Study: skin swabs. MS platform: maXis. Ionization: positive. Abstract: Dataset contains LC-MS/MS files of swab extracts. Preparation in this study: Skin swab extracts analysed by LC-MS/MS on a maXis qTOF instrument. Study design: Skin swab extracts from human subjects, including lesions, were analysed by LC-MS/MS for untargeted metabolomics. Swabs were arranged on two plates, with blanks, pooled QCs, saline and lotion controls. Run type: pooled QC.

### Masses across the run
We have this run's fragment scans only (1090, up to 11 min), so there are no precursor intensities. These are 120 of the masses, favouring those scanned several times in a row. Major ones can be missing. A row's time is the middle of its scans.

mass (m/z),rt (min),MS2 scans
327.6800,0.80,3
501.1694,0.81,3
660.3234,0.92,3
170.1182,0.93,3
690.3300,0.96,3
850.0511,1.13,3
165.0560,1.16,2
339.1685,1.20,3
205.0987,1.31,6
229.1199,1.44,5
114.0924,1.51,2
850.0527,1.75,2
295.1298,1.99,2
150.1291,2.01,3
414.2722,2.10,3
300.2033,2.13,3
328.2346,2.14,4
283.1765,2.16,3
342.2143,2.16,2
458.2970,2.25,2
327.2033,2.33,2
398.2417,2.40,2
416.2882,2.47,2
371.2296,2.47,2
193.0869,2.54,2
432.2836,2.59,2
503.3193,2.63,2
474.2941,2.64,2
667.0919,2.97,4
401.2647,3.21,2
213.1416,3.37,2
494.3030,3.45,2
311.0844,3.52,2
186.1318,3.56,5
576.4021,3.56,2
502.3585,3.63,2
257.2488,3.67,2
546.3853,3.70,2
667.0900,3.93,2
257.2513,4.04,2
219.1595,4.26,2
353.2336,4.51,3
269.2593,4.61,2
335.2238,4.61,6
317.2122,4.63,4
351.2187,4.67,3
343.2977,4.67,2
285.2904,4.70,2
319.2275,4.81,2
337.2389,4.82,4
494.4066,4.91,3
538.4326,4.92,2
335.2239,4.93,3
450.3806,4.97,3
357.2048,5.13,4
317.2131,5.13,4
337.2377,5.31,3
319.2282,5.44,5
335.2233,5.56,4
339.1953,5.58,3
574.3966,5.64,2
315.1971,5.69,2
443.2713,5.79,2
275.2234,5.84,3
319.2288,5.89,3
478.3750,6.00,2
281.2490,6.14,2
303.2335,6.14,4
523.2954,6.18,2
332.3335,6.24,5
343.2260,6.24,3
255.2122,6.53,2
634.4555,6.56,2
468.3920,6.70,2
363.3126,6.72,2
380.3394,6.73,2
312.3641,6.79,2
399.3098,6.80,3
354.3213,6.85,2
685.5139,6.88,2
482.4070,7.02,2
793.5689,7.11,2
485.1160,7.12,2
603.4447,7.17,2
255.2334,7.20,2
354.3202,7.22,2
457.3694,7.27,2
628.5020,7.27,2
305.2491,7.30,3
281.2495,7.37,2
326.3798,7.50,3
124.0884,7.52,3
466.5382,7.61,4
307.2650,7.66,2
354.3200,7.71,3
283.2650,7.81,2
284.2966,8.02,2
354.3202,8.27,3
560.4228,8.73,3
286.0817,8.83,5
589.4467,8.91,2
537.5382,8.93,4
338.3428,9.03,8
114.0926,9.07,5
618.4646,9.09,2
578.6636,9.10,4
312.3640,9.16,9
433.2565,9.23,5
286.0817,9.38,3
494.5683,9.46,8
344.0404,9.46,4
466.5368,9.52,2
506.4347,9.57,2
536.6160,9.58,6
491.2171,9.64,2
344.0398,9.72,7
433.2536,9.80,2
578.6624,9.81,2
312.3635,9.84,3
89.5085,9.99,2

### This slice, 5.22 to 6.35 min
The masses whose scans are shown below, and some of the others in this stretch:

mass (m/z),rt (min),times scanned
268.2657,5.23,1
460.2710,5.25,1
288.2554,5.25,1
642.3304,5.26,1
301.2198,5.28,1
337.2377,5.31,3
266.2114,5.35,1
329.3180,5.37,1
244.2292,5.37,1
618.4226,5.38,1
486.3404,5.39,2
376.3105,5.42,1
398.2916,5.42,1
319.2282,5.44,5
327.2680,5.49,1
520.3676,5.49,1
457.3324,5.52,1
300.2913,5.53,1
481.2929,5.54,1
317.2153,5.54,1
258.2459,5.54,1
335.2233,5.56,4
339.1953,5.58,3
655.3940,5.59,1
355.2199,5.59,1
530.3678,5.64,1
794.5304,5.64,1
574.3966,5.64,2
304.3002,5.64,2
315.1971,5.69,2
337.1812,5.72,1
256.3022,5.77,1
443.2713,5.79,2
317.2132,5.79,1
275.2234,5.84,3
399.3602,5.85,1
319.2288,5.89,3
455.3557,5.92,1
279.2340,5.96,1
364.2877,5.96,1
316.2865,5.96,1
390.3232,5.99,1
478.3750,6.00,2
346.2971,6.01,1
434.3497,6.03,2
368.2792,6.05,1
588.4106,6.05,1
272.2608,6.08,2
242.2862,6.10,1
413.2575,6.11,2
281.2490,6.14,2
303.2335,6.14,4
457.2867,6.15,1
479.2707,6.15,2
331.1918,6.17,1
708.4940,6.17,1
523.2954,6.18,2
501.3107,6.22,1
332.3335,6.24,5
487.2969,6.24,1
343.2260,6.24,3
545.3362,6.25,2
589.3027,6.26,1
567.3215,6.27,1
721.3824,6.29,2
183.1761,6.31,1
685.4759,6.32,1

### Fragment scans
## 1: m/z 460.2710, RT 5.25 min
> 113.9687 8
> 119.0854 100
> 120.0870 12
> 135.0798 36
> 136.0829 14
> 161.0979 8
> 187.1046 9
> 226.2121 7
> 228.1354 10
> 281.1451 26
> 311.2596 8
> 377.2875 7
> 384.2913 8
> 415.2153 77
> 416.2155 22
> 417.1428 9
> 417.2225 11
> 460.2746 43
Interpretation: Neutral losses: C2H7N to 415.2153. No formula scored well. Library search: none.

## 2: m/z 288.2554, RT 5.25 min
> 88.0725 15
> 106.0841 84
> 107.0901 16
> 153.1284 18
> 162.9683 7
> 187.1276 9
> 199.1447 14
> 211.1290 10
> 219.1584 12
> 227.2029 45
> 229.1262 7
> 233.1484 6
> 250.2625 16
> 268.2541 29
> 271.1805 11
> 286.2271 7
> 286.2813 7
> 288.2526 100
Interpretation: Tentative composition C16H34NO3+.

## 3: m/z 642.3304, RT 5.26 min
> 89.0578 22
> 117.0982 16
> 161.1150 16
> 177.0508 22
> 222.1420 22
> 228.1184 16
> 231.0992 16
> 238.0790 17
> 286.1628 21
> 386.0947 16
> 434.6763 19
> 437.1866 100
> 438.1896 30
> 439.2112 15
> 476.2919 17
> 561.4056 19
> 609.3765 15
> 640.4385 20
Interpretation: Fragments with one fitting formula: 89.0578 C4H9O2+. Commonly read as 89.0578 (polyethylene glycol unit), though other structures fit. No formula scored well. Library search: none.

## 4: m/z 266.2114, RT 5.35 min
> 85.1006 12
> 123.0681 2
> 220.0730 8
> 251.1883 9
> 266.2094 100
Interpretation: The ion is C14H29NNaO2+. This ion alone may not settle the call.

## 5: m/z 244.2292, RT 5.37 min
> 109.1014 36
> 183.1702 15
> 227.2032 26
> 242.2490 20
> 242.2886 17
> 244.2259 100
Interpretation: Tentative composition C14H30NO2+.

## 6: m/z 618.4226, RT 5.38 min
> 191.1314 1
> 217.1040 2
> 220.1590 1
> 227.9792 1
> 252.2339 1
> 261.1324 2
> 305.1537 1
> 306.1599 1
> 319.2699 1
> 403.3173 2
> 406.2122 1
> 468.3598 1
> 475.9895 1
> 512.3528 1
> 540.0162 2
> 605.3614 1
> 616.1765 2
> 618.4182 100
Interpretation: Tentative composition C30H61NNaO10+. This ion alone may not settle the call.

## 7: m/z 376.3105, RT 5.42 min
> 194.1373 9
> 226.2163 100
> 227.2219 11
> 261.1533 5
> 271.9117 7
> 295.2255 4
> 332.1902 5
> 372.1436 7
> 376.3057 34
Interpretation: Likely CCCCCCCCCCCC(=O)NCCOCCOCCOCCO or a close isomer (C20H41NO5, [M+H]+). Likely class: Carboxylic acids and derivatives.
Fragment ions:
- 376.3057 C20H42NO5+ precursor
- 295.2255 C18H31O3+
- 226.2163 C14H28NO+
- 194.1373 C8H20NO4+

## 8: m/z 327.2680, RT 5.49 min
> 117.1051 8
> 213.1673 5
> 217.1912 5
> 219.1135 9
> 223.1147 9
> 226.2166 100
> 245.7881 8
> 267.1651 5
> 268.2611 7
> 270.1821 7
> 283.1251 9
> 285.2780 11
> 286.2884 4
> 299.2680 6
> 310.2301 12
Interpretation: C18H35N2O3+; most likely C18H34N2O3 as [M+H]+. No structure assigned. A better scan would help confirm this.
Fragment ions:
- 299.2680 C17H35N2O2+ (CO lost)
- 268.2611 C17H34NO+ (CHNO2 lost)
- 226.2166 C14H28NO+
- 217.1912 C11H25N2O2+

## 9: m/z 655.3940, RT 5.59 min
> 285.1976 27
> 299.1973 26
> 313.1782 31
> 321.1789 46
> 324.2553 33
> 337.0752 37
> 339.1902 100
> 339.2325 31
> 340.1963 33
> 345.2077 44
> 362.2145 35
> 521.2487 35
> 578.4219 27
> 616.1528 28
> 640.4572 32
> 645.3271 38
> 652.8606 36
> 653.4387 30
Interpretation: Tentative composition C40H56NaO6+. A better scan would help confirm this. Some main peaks are unassigned, so the spectrum may be mixed.

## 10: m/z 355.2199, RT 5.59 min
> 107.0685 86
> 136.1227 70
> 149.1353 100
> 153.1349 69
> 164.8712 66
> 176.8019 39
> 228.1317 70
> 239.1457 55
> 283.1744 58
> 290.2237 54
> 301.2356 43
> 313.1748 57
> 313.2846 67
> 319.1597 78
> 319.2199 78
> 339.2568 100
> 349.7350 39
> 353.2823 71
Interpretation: Neutral losses: C3H6 to 313.1748. Fragments with one fitting formula: 107.0685 C4H11O3+. No formula scored well. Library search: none.

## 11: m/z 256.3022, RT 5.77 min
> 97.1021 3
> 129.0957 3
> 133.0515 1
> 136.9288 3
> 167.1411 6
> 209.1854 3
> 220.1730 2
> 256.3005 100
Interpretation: Tentative composition C17H38N+. A better scan would help confirm this.

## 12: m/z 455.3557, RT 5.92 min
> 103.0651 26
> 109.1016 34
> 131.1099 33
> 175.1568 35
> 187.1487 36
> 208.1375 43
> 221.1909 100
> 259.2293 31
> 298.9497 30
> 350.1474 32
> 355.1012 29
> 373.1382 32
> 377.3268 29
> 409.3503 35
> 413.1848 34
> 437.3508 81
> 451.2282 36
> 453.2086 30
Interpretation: Tentative composition C30H47O3+. A better scan would help confirm this. Some main peaks are unassigned, so the spectrum may be mixed.

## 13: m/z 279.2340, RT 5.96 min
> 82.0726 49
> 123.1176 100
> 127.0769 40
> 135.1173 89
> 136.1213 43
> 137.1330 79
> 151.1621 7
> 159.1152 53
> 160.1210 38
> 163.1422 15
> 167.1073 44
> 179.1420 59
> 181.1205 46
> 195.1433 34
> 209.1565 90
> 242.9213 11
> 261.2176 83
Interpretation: C18H31O2+; most likely C18H30O2 as [M+H]+. No structure assigned. A better scan would help confirm this.
Fragment ions:
- 181.1205 C11H17O2+ (C7H14 lost)
- 179.1420 C12H19O+
- 167.1073 C10H15O2+
- 137.1330 C10H17+
- 135.1173 C10H15+
- 127.0769 C7H11O2+
- 123.1176 C9H15+

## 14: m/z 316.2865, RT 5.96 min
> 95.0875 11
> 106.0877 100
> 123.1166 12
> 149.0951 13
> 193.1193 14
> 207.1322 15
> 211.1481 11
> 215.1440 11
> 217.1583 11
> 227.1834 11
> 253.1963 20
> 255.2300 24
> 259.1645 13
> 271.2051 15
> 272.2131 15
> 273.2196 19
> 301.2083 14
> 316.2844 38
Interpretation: Tentative composition C18H38NO3+. A better scan would help confirm this. Some main peaks are unassigned, so the spectrum may be mixed.

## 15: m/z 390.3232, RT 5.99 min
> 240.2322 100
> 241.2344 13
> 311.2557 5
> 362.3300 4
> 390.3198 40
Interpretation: C21H44NO5+; most likely C21H43NO5 as [M+H]+. No structure assigned.
Structure candidates for C21H43NO5 [M+H]+, most likely first:
- CCCCCCCCCCCCN(C=O)CCOCCOCCOCCO (in silico), p=23%
- not listed, p=77%
Fragment ions:
- 390.3198 C21H44NO5+ precursor
- 311.2557 C19H35O3+
- 240.2322 C15H30NO+

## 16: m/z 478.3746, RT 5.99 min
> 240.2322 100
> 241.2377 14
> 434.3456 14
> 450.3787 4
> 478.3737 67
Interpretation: Tentative composition C25H52NO7+.
Structure candidates for C25H51NO7 [M+H]+, most likely first:
- CCCCCCCCCCCCN(C=O)CCOCCOCCOCCOCCOCCO (in silico), p=20%
- not listed, p=80%
Fragment ions:
- 478.3737 C25H52NO7+ precursor
- 434.3456 C23H48NO6+ (C2H4O lost)
- 240.2322 C15H30NO+

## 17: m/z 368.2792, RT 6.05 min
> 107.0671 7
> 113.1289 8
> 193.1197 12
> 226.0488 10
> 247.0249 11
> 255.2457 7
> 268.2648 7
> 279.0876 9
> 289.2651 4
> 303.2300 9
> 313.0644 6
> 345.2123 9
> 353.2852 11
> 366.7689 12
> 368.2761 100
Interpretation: Tentative composition C19H39NNaO4+. This ion alone may not settle the call.

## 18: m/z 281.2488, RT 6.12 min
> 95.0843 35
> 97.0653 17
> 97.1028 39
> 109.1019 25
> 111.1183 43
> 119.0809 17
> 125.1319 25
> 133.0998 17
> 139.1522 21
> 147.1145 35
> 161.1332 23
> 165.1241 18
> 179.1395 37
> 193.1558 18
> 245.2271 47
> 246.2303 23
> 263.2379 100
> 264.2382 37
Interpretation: Tentative composition C18H33O2+.
Fragment ions:
- 263.2379 C18H31O+ (H2O lost)
- 245.2271 C18H29+ (2 H2O lost)
- 133.0998 C10H13+
- 125.1319 C9H17+
- 111.1183 C8H15+
- 109.1019 C8H13+
- 97.1028 C7H13+
- 97.0653 C6H9O+
- 95.0843 C7H11+

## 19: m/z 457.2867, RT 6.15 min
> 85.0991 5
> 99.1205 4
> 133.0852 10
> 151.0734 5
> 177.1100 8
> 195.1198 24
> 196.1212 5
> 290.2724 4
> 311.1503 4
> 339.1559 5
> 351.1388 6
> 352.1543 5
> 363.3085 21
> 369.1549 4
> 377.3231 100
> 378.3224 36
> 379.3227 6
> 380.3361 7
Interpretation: [M+H]+ of C21H44O8S; a weak lead is CCCCCCCCCCCCCOCCOCCOCCOCCOS(=O)(=O)O or something close to it. Likely class: Organic sulfuric acids and derivatives. A better scan would help confirm this.
Fragment ions:
- 377.3231 C21H45O5+ (SO3 lost)
- 363.3085 C20H43O5+ (CH2O3S lost)
- 195.1198 C12H19S+
- 177.1100 C8H17O4+
- 151.0734 C9H11O2+
- 133.0852 C6H13O3+

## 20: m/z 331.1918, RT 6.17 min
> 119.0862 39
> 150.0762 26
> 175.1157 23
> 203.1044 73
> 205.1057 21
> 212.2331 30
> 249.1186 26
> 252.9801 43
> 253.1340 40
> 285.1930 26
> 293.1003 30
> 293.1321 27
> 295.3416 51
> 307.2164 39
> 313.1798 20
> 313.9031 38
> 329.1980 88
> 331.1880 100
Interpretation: Tentative composition C20H27O4+. A better scan would help confirm this. Some main peaks are unassigned, so the spectrum may be mixed.

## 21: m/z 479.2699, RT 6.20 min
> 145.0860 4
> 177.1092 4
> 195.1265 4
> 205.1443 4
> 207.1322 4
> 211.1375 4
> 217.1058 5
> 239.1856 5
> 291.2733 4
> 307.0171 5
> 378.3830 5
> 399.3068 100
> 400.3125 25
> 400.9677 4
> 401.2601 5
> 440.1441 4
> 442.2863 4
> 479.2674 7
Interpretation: Elutes with scan 19, and together they fit one molecule, C21H44O8S, as [M+H]+ there and [M+Na]+ here. That would make the ion C21H44NaO8S+.
Structure candidates for C21H44O8S [M+Na]+, most likely first:
- CCCCCCCCCCCCCOCCOCCOCCOCCOS(=O)(=O)O, p=31%
- not listed, p=69%
Fragment ions:
- 479.2674 C21H44NaO8S+ precursor
- 399.3068 C21H44NaO5+ (SO3 lost)
- 205.1443 C10H21O4+

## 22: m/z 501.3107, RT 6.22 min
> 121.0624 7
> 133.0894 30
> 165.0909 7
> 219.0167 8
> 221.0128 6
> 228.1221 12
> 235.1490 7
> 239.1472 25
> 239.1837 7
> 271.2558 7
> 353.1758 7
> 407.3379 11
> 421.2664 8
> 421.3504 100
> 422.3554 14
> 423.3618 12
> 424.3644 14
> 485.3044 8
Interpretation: [M+H]+ of C23H48O9S; a weak lead is CCCCCCCCCCCCCOCCOCCOCCOCCOCCOS(=O)(=O)O or something close to it. Likely class: Organic sulfuric acids and derivatives. A better scan would help confirm this.
Fragment ions:
- 421.3504 C23H49O6+ (SO3 lost)
- 407.3379 C22H47O6+ (CH2O3S lost)
- 239.1837 C15H27S+
- 221.0128 C7H9O6S+
- 219.0167 C4H11O8S+
- 165.0909 C10H13O2+

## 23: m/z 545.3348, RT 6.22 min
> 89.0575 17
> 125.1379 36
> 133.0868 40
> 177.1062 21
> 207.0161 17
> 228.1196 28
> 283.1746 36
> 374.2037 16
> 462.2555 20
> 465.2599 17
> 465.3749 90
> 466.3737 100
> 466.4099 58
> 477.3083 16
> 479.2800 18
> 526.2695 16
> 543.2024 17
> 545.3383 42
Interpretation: The ion is C25H53O10S+. A better scan would help confirm this.

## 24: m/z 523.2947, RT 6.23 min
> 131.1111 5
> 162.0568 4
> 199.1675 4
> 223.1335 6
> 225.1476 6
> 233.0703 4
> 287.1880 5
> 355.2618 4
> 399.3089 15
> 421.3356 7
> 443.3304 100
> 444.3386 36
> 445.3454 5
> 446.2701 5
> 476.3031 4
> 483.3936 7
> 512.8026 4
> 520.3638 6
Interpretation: Comes out with scan 22, and the two masses fit one molecule, C23H48O9S, as [M+H]+ there and [M+Na]+ here. [M+Na]+ of C23H48O9S; a weak lead is CCCCCCCCCCCCCOCCOCCOCCOCCOCCOS(=O)(=O)O or something close to it. A better scan would help confirm this.
Fragment ions:
- 443.3304 C23H48NaO6+ (SO3 lost)
- 399.3089 C21H44NaO5+
- 287.1880 C15H27O5+

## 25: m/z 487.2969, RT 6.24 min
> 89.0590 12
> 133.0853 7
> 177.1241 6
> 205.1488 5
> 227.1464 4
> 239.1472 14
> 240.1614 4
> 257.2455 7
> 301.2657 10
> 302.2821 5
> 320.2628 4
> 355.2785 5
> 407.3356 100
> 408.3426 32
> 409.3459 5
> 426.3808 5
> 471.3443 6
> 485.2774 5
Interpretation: Likely C12-alkyl-5-ethoxy-sulfate, CCCCCCCCCCCCOCCOCCOCCOCCOCCOS(=O)(=O)O or a close isomer (C22H46O9S, [M+H]+). Likely class: Organic sulfuric acids and derivatives.
Fragment ions:
- 407.3356 C22H47O6+ (SO3 lost)
- 257.2455 C16H33O2+
- 133.0853 C6H13O3+
- 89.0590 C4H9O2+

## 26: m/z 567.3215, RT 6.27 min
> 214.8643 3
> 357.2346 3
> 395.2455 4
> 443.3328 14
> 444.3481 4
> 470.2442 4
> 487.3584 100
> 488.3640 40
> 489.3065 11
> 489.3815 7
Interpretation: [M+Na]+ of C25H52O10S; a weak lead is CCCCCCCCCCCCCOCCOCCOCCOCCOCCOCCOS(=O)(=O)O or something close to it. A better scan would help confirm this.
Fragment ions:
- 489.3065 C23H46NaO9+ (C2H6OS lost)
- 487.3584 C25H52NaO7+ (SO3 lost)
- 443.3328 C23H48NaO6+

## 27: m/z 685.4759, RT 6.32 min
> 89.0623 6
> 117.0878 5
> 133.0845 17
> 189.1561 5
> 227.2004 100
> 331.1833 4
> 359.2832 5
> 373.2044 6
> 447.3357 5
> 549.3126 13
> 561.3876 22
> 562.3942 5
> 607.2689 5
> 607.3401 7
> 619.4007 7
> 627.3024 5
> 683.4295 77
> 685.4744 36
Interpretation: Tentative composition C34H69O13+.
Structure candidates for C34H68O13 [M+H]+, most likely first:
- CCCCCCCCCCCC(=O)OCCOCCOCCOCCOCCOCCOCCOCCOCCOCCOCCO, p=20%
- not listed, p=80%
Fragment ions:
- 685.4744 C34H69O13+ precursor
- 619.4007 C32H59O11+
- 447.3357 C24H47O7+
- 227.2004 C14H27O2+
- 133.0845 C6H13O3+

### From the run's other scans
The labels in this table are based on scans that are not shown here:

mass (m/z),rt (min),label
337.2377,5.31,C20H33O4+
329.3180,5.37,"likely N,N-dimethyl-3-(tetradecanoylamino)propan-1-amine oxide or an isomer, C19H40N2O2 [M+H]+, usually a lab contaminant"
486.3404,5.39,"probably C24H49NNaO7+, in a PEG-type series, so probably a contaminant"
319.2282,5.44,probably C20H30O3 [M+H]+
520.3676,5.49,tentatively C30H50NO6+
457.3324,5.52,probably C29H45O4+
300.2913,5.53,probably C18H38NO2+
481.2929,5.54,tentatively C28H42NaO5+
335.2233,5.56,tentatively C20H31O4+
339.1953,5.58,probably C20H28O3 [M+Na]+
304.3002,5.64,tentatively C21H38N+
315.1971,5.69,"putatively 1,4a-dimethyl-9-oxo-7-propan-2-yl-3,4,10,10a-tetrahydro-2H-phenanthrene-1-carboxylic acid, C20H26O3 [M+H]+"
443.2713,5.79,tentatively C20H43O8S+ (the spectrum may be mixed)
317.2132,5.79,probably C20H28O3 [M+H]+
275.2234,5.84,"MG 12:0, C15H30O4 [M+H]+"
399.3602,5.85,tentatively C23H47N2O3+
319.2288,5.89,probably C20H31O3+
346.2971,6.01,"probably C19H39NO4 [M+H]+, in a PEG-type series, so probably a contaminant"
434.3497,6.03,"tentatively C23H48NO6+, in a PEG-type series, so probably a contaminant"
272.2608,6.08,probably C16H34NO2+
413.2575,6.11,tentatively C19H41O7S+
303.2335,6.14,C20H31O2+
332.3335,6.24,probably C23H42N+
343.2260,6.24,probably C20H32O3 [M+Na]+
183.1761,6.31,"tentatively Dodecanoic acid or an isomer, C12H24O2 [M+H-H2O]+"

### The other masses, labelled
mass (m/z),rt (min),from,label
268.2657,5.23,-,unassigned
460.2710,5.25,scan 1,unassigned
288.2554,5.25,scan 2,tentatively C16H34NO3+
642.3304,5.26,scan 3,unassigned
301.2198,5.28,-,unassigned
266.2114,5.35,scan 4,probably C14H29NNaO2+
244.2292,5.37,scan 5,tentatively C14H30NO2+
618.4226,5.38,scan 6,"tentatively C30H61NNaO10+, in a PEG-type series, so probably a contaminant"
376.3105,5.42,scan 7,"likely CCCCCCCCCCCC(=O)NCCOCCOCCOCCO or an isomer, C20H41NO5 [M+H]+, usually a lab contaminant"
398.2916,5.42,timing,"probably [M+Na]+ of the molecule that gives 376.3105 (likely CCCCCCCCCCCC(=O)NCCOCCOCCOCCO or an isomer), usually a lab contaminant"
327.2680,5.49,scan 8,probably C18H34N2O3 [M+H]+
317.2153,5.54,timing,probably [M+H]+ of the molecule that gives 339.1953 (C20H28O3)
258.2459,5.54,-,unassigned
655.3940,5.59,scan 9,tentatively C40H56NaO6+ (the spectrum may be mixed)
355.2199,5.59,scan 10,unassigned
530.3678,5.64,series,"probably a PEG-type polymer or detergent, one of a series with steps of C2H4O"
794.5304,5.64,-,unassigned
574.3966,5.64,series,"probably a PEG-type polymer or detergent, one of a series with steps of C2H4O"
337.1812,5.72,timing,probably [M+Na]+ of the molecule that gives 315.1971 (C20H26O3)
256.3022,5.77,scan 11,tentatively C17H38N+
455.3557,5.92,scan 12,tentatively C30H47O3+ (the spectrum may be mixed)
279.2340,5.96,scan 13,probably C18H30O2 [M+H]+
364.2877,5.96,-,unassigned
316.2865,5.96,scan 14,tentatively C18H38NO3+ (the spectrum may be mixed)
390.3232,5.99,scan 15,"probably C21H43NO5 [M+H]+, in a PEG-type series, so probably a contaminant"
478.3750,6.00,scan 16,"tentatively C25H52NO7+, in a PEG-type series, so probably a contaminant"
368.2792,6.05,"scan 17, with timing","probably [M+Na]+ of the molecule that gives 346.2971 (C19H39NO4), in a PEG-type series, so probably a contaminant"
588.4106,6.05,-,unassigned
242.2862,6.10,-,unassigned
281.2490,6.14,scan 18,tentatively C18H33O2+
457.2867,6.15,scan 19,"tentatively CCCCCCCCCCCCCOCCOCCOCCOCCOS(=O)(=O)O or an isomer, C21H44O8S [M+H]+, usually a lab contaminant"
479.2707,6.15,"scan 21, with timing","probably [M+Na]+ of the molecule that gives 457.2867 (tentatively CCCCCCCCCCCCCOCCOCCOCCOCCOS(=O)(=O)O or an isomer), usually a lab contaminant"
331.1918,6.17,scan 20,tentatively C20H27O4+ (the spectrum may be mixed)
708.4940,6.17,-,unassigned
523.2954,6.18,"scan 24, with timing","probably [M+Na]+ of the molecule that gives 501.3107 (tentatively CCCCCCCCCCCCCOCCOCCOCCOCCOCCOS(=O)(=O)O or an isomer), usually a lab contaminant"
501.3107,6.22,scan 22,"tentatively CCCCCCCCCCCCCOCCOCCOCCOCCOCCOS(=O)(=O)O or an isomer, C23H48O9S [M+H]+, usually a lab contaminant"
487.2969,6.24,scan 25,"likely C12-alkyl-5-ethoxy-sulfate or an isomer, C22H46O9S [M+H]+, usually a lab contaminant"
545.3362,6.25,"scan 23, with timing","probably [M+H]+ of the molecule that gives 567.3215 (tentatively CCCCCCCCCCCCCOCCOCCOCCOCCOCCOCCOS(=O)(=O)O or an isomer), usually a lab contaminant"
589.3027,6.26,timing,"probably [M+2Na-H]+ of the molecule that gives 567.3215 (tentatively CCCCCCCCCCCCCOCCOCCOCCOCCOCCOCCOS(=O)(=O)O or an isomer), usually a lab contaminant"
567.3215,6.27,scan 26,"tentatively CCCCCCCCCCCCCOCCOCCOCCOCCOCCOCCOS(=O)(=O)O or an isomer, C25H52O10S [M+Na]+, usually a lab contaminant"
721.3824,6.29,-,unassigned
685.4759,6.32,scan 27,tentatively C34H69O13+

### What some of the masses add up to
- At 5.42 min, 2 masses probably come from one molecule, likely CCCCCCCCCCCC(=O)NCCOCCOCCOCCO or an isomer (C20H41NO5), usually a lab contaminant: 376.3105 [M+H]+ and 398.2916 [M+Na]+.
- At 5.58 min, 2 masses probably come from one molecule, C20H28O3: 339.1953 [M+Na]+ and 317.2153 [M+H]+.
- At 5.69 min, 2 masses probably come from one molecule, putatively 1,4a-dimethyl-9-oxo-7-propan-2-yl-3,4,10,10a-tetrahydro-2H-phenanthrene-1-carboxylic acid (C20H26O3): 315.1971 [M+H]+ and 337.1812 [M+Na]+.
- At 6.01 min, 2 masses probably come from one molecule, C19H39NO4, in a PEG-type series, so probably a contaminant: 346.2971 [M+H]+ and 368.2792 [M+Na]+.
- At 6.15 min, 2 masses probably come from one molecule, tentatively CCCCCCCCCCCCCOCCOCCOCCOCCOS(=O)(=O)O or an isomer (C21H44O8S), usually a lab contaminant: 457.2867 [M+H]+ and 479.2707 [M+Na]+.
- At 6.22 min, 2 masses probably come from one molecule, tentatively CCCCCCCCCCCCCOCCOCCOCCOCCOCCOS(=O)(=O)O or an isomer (C23H48O9S), usually a lab contaminant: 501.3107 [M+H]+ and 523.2954 [M+Na]+.
- At 6.27 min, 3 masses probably come from one molecule, tentatively CCCCCCCCCCCCCOCCOCCOCCOCCOCCOCCOS(=O)(=O)O or an isomer (C25H52O10S), usually a lab contaminant: 567.3215 [M+Na]+, 545.3362 [M+H]+ and 589.3027 [M+2Na-H]+.